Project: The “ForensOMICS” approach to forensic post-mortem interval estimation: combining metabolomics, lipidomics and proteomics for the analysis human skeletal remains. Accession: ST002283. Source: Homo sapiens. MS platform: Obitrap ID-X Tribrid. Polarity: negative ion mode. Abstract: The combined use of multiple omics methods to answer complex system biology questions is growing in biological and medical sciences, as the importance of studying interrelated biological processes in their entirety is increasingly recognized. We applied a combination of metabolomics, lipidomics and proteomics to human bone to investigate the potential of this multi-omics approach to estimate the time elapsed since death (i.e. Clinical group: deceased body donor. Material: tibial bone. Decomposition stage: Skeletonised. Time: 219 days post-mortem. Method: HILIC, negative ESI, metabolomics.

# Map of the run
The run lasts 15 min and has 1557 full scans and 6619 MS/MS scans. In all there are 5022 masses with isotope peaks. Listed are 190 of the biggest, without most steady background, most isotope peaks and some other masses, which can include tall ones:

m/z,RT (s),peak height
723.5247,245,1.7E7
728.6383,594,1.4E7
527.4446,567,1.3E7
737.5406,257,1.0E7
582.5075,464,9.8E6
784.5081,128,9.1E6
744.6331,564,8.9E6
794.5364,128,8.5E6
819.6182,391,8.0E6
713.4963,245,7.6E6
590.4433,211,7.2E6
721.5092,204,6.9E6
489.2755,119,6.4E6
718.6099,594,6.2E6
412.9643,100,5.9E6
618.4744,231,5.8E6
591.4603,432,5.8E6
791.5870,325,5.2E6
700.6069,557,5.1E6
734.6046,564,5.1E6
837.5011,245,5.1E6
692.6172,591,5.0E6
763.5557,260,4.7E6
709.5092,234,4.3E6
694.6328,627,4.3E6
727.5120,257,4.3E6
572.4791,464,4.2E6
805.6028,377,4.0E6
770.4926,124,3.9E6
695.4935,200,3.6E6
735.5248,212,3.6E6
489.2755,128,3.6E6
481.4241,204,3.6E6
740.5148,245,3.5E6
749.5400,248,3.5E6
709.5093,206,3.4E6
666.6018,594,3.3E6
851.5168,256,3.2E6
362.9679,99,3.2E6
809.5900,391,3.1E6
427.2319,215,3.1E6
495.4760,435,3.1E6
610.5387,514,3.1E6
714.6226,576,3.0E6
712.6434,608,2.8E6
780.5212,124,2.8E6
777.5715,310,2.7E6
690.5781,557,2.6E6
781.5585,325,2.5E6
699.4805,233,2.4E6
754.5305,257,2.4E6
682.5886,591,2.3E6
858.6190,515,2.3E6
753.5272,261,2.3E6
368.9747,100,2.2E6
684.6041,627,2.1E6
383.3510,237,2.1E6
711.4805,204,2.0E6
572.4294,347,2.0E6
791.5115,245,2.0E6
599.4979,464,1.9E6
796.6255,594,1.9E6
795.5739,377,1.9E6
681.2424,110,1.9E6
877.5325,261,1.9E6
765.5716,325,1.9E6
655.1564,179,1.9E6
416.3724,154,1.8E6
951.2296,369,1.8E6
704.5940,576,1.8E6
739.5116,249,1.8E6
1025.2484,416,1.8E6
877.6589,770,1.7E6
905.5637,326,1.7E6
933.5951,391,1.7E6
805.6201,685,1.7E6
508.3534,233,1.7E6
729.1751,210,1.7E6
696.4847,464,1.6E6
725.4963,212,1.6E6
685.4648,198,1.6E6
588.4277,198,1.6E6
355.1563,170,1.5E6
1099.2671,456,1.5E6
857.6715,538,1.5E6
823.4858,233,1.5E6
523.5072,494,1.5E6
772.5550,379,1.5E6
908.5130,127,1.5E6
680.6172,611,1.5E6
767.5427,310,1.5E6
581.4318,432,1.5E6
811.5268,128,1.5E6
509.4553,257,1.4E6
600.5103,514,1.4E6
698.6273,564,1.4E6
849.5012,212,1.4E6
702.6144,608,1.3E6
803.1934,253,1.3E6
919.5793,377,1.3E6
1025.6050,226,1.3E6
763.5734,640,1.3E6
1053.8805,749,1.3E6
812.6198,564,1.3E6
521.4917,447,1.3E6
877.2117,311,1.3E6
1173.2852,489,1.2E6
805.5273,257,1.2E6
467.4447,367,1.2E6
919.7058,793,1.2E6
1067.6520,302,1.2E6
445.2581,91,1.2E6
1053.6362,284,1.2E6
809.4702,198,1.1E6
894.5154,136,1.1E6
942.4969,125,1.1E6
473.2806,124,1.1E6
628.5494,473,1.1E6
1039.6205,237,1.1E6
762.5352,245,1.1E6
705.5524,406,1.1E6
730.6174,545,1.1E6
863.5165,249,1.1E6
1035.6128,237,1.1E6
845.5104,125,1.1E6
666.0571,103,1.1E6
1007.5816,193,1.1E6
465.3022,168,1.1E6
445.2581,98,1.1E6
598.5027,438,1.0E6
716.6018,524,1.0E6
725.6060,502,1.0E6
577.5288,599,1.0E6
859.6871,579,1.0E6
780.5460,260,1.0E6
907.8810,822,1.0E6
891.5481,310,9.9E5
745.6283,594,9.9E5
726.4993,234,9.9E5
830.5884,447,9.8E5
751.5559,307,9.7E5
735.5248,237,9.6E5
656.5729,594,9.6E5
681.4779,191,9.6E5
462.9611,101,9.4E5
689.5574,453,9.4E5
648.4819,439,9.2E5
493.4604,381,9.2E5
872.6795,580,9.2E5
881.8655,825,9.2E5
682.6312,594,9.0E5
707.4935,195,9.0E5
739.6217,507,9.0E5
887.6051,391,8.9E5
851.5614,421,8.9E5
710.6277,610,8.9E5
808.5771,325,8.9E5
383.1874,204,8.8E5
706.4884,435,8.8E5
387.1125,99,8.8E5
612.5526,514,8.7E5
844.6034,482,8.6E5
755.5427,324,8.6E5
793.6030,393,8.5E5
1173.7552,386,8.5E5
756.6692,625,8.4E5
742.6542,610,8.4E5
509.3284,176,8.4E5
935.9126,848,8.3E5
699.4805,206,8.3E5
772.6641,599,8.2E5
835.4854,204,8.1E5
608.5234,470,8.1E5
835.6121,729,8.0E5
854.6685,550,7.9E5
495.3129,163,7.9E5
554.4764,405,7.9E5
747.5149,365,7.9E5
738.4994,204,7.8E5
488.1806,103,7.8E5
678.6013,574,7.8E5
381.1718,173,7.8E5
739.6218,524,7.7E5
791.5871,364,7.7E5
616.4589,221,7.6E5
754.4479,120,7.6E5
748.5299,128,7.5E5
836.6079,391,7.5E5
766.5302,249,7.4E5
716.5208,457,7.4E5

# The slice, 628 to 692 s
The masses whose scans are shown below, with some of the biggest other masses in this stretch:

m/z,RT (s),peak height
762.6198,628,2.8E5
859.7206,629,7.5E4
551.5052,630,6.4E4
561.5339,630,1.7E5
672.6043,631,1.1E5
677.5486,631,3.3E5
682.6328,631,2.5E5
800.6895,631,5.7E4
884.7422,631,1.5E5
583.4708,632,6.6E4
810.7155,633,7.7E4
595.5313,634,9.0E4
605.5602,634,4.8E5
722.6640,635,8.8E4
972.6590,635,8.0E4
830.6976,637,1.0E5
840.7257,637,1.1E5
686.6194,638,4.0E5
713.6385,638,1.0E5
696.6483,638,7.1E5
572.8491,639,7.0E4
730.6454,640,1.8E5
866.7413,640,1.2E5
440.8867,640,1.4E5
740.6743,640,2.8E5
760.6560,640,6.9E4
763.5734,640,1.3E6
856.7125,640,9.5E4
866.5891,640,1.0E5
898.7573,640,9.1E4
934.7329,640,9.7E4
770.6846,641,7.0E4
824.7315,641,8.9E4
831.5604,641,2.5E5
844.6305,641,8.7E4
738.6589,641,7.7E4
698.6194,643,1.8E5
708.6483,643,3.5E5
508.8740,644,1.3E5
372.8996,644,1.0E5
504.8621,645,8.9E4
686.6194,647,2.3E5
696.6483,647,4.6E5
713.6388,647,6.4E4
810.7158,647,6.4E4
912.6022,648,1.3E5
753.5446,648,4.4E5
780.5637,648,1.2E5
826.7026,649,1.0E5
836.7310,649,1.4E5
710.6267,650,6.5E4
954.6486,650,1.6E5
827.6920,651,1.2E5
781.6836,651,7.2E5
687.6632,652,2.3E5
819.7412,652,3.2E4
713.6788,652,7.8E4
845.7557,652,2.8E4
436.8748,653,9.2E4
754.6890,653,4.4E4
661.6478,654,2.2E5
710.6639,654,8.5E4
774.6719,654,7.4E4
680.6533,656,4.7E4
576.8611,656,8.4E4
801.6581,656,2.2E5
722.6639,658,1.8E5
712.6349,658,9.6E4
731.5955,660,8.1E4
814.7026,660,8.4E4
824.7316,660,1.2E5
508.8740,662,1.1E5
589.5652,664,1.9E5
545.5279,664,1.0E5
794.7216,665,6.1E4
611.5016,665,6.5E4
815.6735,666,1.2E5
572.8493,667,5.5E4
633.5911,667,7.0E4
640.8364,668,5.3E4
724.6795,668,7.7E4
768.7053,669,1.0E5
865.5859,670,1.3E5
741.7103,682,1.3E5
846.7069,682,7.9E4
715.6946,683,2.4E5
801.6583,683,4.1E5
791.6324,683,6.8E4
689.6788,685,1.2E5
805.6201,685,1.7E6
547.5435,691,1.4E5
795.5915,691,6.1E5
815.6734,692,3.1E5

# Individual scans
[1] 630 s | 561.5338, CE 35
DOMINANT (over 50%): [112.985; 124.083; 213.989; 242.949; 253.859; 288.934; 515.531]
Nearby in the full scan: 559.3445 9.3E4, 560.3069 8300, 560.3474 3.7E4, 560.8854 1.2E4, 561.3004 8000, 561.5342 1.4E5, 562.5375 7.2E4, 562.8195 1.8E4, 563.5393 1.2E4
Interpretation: Reads as inorganic or metal-containing ion.

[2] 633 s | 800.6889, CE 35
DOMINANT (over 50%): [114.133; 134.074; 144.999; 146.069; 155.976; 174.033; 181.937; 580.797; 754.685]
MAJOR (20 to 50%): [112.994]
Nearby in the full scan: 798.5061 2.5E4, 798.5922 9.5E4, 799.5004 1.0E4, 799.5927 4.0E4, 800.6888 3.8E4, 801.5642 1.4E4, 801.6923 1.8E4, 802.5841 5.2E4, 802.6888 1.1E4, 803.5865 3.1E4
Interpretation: Best ion formula, uncertain: C47H94NO8-. This scan alone may not settle the call. Much of the strong signal is not assigned to this ion.

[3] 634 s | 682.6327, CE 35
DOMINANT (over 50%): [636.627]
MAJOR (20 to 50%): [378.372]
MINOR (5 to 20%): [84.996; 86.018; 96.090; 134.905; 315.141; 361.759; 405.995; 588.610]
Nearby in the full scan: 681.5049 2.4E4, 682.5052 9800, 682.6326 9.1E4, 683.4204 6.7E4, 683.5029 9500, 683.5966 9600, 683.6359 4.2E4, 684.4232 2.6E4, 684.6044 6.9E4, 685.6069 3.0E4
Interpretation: The ion is C42H84NO5-. Class: Sphingolipids.
Annotated peaks: 636.627: C41H82NO3- (loss of CH2O2) | 588.610: C40H78NO- (loss of C2H6O4) | 378.372: C25H48NO-

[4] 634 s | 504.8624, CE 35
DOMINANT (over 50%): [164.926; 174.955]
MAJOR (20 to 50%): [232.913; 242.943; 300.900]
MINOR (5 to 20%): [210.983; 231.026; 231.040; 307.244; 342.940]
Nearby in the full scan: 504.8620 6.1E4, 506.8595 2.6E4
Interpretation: Reads as inorganic or metal-containing ion.

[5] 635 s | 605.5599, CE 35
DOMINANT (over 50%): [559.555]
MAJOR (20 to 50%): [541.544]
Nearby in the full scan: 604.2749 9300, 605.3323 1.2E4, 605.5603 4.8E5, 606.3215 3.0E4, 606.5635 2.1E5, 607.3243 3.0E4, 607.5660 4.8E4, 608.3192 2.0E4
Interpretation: Reads as inorganic or metal-containing ion.

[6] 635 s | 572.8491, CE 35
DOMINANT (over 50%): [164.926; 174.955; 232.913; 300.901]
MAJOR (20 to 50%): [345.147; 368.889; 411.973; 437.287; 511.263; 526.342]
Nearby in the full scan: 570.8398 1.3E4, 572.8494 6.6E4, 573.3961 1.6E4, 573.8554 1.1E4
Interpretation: Reads as inorganic or metal-containing ion.

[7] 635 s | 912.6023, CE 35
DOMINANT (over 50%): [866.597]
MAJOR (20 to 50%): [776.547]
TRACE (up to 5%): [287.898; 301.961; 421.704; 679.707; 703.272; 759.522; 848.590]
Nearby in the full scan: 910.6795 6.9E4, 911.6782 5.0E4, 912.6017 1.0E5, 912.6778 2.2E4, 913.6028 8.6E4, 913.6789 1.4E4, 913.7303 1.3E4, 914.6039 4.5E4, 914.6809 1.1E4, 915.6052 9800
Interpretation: Best ion formula, uncertain: C49H87NO12P-. Another ion of the same compound would help confirm this.

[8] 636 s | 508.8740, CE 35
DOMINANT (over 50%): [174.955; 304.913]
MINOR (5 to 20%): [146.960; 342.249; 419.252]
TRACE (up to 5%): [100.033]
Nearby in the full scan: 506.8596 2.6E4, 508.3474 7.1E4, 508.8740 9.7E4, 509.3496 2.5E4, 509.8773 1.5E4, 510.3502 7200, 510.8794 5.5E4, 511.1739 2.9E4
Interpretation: Reads as inorganic or metal-containing ion.

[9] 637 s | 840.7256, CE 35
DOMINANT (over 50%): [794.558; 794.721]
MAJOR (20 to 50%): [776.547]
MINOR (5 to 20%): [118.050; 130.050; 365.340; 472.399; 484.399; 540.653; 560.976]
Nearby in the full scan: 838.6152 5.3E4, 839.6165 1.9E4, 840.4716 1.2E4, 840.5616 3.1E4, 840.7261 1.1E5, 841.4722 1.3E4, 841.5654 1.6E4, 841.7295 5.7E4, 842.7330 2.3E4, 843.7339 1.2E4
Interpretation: Best ion formula, uncertain: C50H98NO8-.
Annotated peaks: 794.721: C49H96NO6- (loss of CH2O2) | 484.399: C28H54NO5- | 472.399: C27H54NO5- | 365.340: C24H45O2- | 130.050: C5H8NO3- | 118.050: C4H8NO3-

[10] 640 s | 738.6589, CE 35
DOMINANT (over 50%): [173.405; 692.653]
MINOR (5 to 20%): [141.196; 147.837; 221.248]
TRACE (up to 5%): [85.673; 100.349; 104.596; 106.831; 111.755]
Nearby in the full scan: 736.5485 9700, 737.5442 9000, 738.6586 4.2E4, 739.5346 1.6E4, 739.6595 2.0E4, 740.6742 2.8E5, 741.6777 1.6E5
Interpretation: Best ion formula, uncertain: C45H88NO6-. Much of the strong signal is not assigned to this ion.

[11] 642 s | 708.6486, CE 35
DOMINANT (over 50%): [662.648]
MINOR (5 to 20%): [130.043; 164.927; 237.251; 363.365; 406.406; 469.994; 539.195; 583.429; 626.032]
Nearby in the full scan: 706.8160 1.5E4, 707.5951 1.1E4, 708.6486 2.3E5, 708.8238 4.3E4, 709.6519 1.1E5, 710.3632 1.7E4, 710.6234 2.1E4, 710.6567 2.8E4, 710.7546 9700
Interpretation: Best ion formula, uncertain: C44H86NO5-. This scan alone may not settle the call.
Annotated peaks: 662.648: C43H84NO3- (loss of CH2O2) | 406.406: C27H52NO- | 363.365: C25H47O-

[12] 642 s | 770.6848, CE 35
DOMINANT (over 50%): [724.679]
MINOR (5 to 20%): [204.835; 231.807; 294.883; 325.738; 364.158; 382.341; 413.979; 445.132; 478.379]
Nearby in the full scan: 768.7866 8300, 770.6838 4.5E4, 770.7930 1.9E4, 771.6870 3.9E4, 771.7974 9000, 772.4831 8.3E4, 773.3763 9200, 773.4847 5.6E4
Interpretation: The ion is C46H92NO7-. This scan alone may not settle the call.

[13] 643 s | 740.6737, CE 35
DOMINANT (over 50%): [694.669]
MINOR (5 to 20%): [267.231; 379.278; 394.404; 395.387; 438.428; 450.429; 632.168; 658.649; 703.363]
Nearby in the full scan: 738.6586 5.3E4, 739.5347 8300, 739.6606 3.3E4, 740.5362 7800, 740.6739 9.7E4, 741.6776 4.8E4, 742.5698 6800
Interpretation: The ion is C45H90NO6-. Class: Sphingolipids.
Annotated peaks: 694.669: C44H88NO4- (loss of CH2O2) | 658.649: C44H84NO2- | 450.429: C29H56NO2- | 438.428: C28H56NO2- | 395.387: C26H51O2- | 394.404: C26H52NO- | 267.231: C17H31O2-

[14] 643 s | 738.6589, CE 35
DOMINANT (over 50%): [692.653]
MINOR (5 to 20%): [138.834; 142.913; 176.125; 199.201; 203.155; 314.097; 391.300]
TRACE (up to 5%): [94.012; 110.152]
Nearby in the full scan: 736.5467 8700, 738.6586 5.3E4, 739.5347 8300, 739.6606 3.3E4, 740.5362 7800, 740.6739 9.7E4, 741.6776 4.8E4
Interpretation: Best ion formula, uncertain: C45H88NO6-.
Annotated peaks: 692.653: C44H86NO4- (loss of CH2O2) | 391.300: C28H39O-

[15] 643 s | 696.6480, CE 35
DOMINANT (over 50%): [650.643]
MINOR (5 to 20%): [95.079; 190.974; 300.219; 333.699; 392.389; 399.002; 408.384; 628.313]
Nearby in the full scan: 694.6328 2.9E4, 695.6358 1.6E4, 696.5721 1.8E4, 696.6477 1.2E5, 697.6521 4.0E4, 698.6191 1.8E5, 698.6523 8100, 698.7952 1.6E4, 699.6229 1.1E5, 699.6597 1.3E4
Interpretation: The ion is C43H86NO5-. Class: Sphingolipids.
Annotated peaks: 650.643: C42H84NO3- (loss of CH2O2) | 408.384: C26H50NO2- | 392.389: C26H50NO- | 300.219: C16H30NO4-

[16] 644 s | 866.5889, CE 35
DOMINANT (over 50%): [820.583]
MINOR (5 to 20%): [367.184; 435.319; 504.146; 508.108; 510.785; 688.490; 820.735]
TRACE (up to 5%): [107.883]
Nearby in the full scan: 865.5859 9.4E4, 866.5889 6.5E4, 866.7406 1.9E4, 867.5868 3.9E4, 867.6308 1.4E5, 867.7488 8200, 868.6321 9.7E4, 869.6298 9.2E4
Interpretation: The ion is C48H85NO10P-.
Annotated peaks: 820.583: C47H83NO8P- (loss of CH2O2) | 688.490: C37H71NO8P-

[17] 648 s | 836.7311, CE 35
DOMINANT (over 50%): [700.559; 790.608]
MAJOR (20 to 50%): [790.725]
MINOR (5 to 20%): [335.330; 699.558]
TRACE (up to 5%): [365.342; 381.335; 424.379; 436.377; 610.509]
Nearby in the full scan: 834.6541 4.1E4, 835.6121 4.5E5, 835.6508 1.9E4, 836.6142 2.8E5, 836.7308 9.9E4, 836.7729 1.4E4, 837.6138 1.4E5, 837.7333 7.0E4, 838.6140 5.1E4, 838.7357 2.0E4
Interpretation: The ion is C51H98NO7-. Much of the strong signal is not assigned to this ion. The spectrum may be mixed.

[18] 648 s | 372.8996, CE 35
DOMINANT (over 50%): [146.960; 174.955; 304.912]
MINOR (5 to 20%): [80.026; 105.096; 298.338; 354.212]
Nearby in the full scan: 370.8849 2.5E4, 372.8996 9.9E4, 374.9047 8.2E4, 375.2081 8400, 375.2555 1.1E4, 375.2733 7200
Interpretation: Reads as inorganic or metal-containing ion.

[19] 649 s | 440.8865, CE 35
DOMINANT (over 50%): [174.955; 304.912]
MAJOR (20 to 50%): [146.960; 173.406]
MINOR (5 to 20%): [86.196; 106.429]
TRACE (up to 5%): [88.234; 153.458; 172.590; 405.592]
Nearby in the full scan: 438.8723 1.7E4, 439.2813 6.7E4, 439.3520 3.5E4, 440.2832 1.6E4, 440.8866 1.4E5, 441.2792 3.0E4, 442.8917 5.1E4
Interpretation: Reads as inorganic or metal-containing ion. This scan alone may not settle the call.

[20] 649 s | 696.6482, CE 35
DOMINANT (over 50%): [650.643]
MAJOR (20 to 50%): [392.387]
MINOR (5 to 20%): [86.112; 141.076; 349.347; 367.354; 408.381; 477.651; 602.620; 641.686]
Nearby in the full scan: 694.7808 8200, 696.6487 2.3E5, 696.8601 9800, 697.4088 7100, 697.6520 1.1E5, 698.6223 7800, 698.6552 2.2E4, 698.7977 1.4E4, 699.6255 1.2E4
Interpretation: The ion is C43H86NO5-. Class: Sphingolipids.
Annotated peaks: 650.643: C42H84NO3- (loss of CH2O2) | 602.620: C41H80NO- (loss of C2H6O4) | 408.381: C26H50NO2- | 392.387: C26H50NO- | 367.354: C24H47O2- | 349.347: C24H45O-

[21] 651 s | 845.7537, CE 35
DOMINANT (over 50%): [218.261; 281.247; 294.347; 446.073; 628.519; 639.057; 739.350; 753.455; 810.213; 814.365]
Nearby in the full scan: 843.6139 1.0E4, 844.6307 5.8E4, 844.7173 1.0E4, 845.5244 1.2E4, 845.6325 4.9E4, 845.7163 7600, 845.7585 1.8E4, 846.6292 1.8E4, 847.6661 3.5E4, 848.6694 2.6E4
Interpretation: Best ion formula, uncertain: C54H101O6-. This scan alone may not settle the call. Much of the strong signal is not assigned to this ion. The spectrum may be mixed.

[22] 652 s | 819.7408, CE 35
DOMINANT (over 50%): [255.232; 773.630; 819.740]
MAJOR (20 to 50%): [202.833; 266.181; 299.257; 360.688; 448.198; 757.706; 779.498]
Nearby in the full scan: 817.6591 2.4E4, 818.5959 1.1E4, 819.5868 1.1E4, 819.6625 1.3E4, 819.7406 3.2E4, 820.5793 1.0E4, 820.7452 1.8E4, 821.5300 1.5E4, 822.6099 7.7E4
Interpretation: Best ion formula, uncertain: C52H99O6-. This scan alone may not settle the call. Much of the strong signal is not assigned to this ion.

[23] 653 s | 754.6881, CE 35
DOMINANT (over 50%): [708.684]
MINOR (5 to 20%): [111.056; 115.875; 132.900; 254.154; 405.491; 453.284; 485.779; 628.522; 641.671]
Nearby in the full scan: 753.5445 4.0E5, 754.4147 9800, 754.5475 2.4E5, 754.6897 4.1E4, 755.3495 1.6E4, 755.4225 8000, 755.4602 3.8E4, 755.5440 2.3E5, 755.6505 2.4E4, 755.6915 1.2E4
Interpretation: Best ion formula, uncertain: C46H92NO6-. The spectrum may be mixed.

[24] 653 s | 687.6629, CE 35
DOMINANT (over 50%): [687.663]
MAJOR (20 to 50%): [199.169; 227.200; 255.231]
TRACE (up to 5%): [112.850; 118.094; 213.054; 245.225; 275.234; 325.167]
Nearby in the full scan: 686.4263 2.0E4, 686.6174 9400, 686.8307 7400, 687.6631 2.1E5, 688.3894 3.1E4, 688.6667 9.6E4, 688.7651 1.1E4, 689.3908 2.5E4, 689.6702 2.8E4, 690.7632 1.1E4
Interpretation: Ranked ion formulas (unconfirmed): C41H87N2O5- 0.80. If C41H87N2O5-: assigned ions: 275.234 C14H31N2O3-, 255.231 C16H31O2-, 245.225 C18H29-, 227.200 C14H27O2-, 199.169 C12H23O2-.

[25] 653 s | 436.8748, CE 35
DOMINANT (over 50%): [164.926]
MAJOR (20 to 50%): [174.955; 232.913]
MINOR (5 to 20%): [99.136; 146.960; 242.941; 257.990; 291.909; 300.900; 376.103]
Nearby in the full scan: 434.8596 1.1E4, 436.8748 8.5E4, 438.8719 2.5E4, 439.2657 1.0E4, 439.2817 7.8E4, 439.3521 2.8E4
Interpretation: Reads as inorganic or metal-containing ion.

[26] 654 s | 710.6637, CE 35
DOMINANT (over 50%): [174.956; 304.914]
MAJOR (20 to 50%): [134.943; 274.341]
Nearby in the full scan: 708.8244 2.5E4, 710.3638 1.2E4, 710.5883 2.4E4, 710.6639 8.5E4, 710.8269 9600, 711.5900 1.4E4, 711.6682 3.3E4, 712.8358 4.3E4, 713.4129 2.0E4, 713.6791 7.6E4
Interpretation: Best ion formula, uncertain: C44H88NO5-. This scan alone may not settle the call. Much of the strong signal is not assigned to this ion.

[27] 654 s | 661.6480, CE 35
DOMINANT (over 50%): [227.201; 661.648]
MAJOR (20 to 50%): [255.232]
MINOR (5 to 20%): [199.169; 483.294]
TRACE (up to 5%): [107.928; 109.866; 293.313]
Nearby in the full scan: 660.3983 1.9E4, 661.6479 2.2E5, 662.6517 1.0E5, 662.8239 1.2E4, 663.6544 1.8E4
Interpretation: Ranked ion formulas (unconfirmed): C44H85O3- 0.76. If right, neutral C44H86O3, [M-H]-. If C44H85O3-: fragment formulas: 255.232 C16H31O2-, 227.201 C14H27O2-, 199.169 C12H23O2-.

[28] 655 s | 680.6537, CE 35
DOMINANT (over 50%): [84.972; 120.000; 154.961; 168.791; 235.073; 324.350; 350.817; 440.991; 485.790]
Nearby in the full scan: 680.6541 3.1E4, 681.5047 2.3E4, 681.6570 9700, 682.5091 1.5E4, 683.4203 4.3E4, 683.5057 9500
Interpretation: Best ion formula, uncertain: C43H86NO4-. Another ion of the same compound would help confirm this. Much of the strong signal is not assigned to this ion.

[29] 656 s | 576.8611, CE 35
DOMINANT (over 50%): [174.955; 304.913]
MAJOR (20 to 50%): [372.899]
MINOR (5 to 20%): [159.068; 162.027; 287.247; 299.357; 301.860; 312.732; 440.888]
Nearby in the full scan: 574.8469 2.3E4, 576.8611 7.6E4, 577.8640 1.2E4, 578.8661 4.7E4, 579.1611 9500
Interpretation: Reads as inorganic or metal-containing ion.

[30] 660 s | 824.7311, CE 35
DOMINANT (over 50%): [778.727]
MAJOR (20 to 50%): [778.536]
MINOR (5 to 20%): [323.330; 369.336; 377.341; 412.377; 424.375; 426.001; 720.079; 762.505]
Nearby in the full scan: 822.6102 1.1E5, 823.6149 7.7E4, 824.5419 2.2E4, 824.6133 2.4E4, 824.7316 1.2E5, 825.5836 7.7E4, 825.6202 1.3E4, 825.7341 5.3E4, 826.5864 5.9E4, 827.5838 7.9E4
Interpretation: Best ion formula, uncertain: C50H98NO7-. This scan alone may not settle the call.
Annotated peaks: 778.727: C49H96NO5- (loss of CH2O2) | 424.375: C26H50NO3- | 412.377: C25H50NO3- | 377.341: C25H45O2- | 369.336: C23H45O3- | 323.330: C22H43O-

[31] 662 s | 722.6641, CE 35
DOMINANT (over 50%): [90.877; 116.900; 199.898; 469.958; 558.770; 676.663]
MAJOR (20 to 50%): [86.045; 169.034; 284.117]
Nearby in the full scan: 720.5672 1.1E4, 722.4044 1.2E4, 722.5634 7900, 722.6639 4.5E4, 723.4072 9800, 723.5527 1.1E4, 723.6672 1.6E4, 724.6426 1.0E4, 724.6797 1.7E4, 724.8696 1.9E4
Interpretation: Tentatively the lipid Cer 44:1;O2 (C44H87NO3, [M+HCOO]-). Much of the strong signal is not assigned to this ion.

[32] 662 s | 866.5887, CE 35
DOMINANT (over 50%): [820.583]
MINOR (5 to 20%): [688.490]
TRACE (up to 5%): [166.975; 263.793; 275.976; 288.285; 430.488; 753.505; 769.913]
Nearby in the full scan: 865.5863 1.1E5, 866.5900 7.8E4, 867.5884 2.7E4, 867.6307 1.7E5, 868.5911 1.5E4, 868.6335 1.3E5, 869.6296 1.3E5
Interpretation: Best ion formula, uncertain: C48H85NO10P-.
Annotated peaks: 820.583: C47H83NO8P- (loss of CH2O2) | 753.505: C42H74O9P- | 688.490: C37H71NO8P-

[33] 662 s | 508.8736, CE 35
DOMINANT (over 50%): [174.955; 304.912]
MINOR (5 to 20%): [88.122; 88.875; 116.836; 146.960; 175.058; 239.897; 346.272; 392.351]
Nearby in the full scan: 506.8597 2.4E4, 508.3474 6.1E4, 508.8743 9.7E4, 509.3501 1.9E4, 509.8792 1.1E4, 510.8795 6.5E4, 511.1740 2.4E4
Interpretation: Reads as inorganic or metal-containing ion.

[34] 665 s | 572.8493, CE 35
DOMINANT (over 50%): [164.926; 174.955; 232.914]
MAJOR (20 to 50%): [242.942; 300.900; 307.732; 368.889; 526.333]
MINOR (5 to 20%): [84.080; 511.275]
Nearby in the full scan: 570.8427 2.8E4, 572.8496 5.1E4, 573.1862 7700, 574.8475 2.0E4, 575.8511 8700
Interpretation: Reads as inorganic or metal-containing ion.

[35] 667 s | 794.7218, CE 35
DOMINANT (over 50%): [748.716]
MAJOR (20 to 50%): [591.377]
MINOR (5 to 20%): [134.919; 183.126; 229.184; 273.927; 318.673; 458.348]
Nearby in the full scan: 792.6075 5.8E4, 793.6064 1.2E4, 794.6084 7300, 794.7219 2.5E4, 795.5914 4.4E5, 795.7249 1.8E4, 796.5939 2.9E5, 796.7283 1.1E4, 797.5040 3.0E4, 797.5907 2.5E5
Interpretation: Best ion formula, uncertain: C49H96NO6-.
Annotated peaks: 748.716: C48H94NO4- (loss of CH2O2) | 458.348: C25H48NO6-

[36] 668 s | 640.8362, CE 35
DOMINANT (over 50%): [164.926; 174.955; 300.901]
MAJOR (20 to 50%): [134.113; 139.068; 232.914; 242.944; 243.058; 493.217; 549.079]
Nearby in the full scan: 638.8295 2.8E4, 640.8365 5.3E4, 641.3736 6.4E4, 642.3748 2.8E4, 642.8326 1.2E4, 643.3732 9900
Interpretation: Reads as inorganic or metal-containing ion. This scan alone may not settle the call. The spectrum may be mixed.

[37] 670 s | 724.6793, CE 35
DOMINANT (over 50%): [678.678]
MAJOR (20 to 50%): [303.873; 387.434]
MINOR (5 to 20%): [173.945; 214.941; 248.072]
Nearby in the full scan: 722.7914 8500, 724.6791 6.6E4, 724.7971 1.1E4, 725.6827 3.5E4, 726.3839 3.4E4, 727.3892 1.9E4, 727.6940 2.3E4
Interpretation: Best ion formula, uncertain: C45H90NO5-.

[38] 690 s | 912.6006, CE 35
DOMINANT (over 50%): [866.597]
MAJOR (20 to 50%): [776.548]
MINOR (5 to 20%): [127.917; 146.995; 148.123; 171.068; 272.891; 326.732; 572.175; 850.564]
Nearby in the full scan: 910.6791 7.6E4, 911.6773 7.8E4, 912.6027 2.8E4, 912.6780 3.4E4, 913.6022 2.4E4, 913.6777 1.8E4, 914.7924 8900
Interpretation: Best ion formula, uncertain: C49H87NO12P-. Another ion of the same compound would help confirm this. The spectrum may be mixed.

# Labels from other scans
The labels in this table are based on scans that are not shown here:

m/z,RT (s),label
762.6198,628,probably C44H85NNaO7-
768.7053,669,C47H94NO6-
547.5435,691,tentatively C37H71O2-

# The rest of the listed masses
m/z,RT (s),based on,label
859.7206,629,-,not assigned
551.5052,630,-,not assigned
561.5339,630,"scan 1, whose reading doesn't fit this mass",not assigned
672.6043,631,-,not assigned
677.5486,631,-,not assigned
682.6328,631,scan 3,C42H84NO5-
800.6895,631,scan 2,tentatively C47H94NO8- (the spectrum may be mixed)
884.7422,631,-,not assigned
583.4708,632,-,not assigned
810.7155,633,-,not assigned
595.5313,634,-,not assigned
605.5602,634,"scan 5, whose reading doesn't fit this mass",not assigned
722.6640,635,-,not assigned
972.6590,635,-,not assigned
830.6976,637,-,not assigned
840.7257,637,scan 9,tentatively C50H98NO8-
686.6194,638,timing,probably [M+Cl]- of the molecule that gives 696.6483 (C42H85NO3)
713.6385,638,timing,probably [M+NO3]- of the molecule that gives 696.6483 (C42H85NO3)
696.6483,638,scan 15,"C43H86NO5-, which with 686.6194 and 713.6385 fits [M+HCOO]- of C42H85NO3"
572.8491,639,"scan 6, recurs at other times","probably an inorganic or metal-containing ion (perhaps background, or a peak's tail)"
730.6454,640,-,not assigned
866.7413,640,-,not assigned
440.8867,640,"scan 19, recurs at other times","probably an inorganic or metal-containing ion (perhaps background, or a peak's tail)"
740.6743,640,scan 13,C45H90NO6-
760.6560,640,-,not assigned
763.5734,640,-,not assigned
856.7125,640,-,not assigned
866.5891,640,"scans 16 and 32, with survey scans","probably an isotope peak of 865.5859, and not the ion that its scan alone suggests"
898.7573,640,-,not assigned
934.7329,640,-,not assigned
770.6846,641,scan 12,probably C46H92NO7-
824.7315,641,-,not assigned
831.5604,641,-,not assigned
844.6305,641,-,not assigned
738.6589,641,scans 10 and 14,tentatively C45H88NO6- (the spectrum may be mixed)
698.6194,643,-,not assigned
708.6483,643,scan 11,tentatively C44H86NO5-
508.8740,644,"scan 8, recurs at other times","probably an inorganic or metal-containing ion (perhaps background, or a peak's tail)"
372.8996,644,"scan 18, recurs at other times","probably an inorganic or metal-containing ion (perhaps background, or a peak's tail)"
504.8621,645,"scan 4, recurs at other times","probably an inorganic or metal-containing ion (perhaps background, or a peak's tail)"
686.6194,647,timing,probably [M+Cl]- of the molecule that gives 696.6483 (C42H85NO3)
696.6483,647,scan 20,"C43H86NO5-, which with 686.6194 and 713.6388 fits [M+HCOO]- of C42H85NO3"
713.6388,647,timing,probably [M+NO3]- of the molecule that gives 696.6483 (C42H85NO3)
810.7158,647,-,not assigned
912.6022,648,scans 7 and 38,tentatively C49H87NO12P-
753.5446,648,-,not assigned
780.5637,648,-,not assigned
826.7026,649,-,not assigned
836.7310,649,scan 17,probably C51H98NO7- (the spectrum may be mixed)
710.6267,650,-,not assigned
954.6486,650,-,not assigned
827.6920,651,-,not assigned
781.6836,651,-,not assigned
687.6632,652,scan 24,not assigned
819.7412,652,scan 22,tentatively C52H99O6- (the spectrum may be mixed)
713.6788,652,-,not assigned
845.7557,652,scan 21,tentatively C54H101O6- (the spectrum may be mixed)
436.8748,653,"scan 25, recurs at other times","probably an inorganic or metal-containing ion (perhaps background, or a peak's tail)"
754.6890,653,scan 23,tentatively C46H92NO6- (the spectrum may be mixed)
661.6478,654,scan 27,not assigned
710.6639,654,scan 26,tentatively C44H88NO5- (the spectrum may be mixed)
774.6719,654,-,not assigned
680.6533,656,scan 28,tentatively C43H86NO4- (the spectrum may be mixed)
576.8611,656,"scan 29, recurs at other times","probably an inorganic or metal-containing ion (perhaps background, or a peak's tail)"
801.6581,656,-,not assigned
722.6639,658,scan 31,"tentatively Cer 44:1;O2, C44H87NO3 [M+HCOO]- (the spectrum may be mixed)"
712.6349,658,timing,probably [M+Cl]- of the molecule that gives 722.6639 (tentatively Cer 44:1;O2)
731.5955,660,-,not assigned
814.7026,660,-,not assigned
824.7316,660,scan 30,tentatively C50H98NO7-
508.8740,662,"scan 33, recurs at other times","probably an inorganic or metal-containing ion (perhaps background, or a peak's tail)"
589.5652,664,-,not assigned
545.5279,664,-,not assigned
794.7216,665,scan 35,tentatively C49H96NO6-
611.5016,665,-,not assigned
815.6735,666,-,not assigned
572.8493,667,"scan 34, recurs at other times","probably an inorganic or metal-containing ion (perhaps background, or a peak's tail)"
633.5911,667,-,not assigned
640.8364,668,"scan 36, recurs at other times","probably an inorganic or metal-containing ion (perhaps background, or a peak's tail)"
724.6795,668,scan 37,tentatively C45H90NO5-
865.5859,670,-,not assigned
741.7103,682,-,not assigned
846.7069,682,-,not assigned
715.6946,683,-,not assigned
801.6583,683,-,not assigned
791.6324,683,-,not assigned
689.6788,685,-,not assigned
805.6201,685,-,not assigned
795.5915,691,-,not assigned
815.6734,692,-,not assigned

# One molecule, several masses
- At 638 s, 3 masses probably come from one molecule, C42H85NO3: 696.6483 [M+HCOO]-, 686.6194 [M+Cl]- and 713.6385 [M+NO3]-.
- At 647 s, 3 masses probably come from one molecule, C42H85NO3: 696.6483 [M+HCOO]-, 686.6194 [M+Cl]- and 713.6388 [M+NO3]-.
- At 658 s, 2 masses probably come from one molecule, tentatively Cer 44:1;O2 (C44H87NO3): 722.6639 [M+HCOO]- and 712.6349 [M+Cl]-.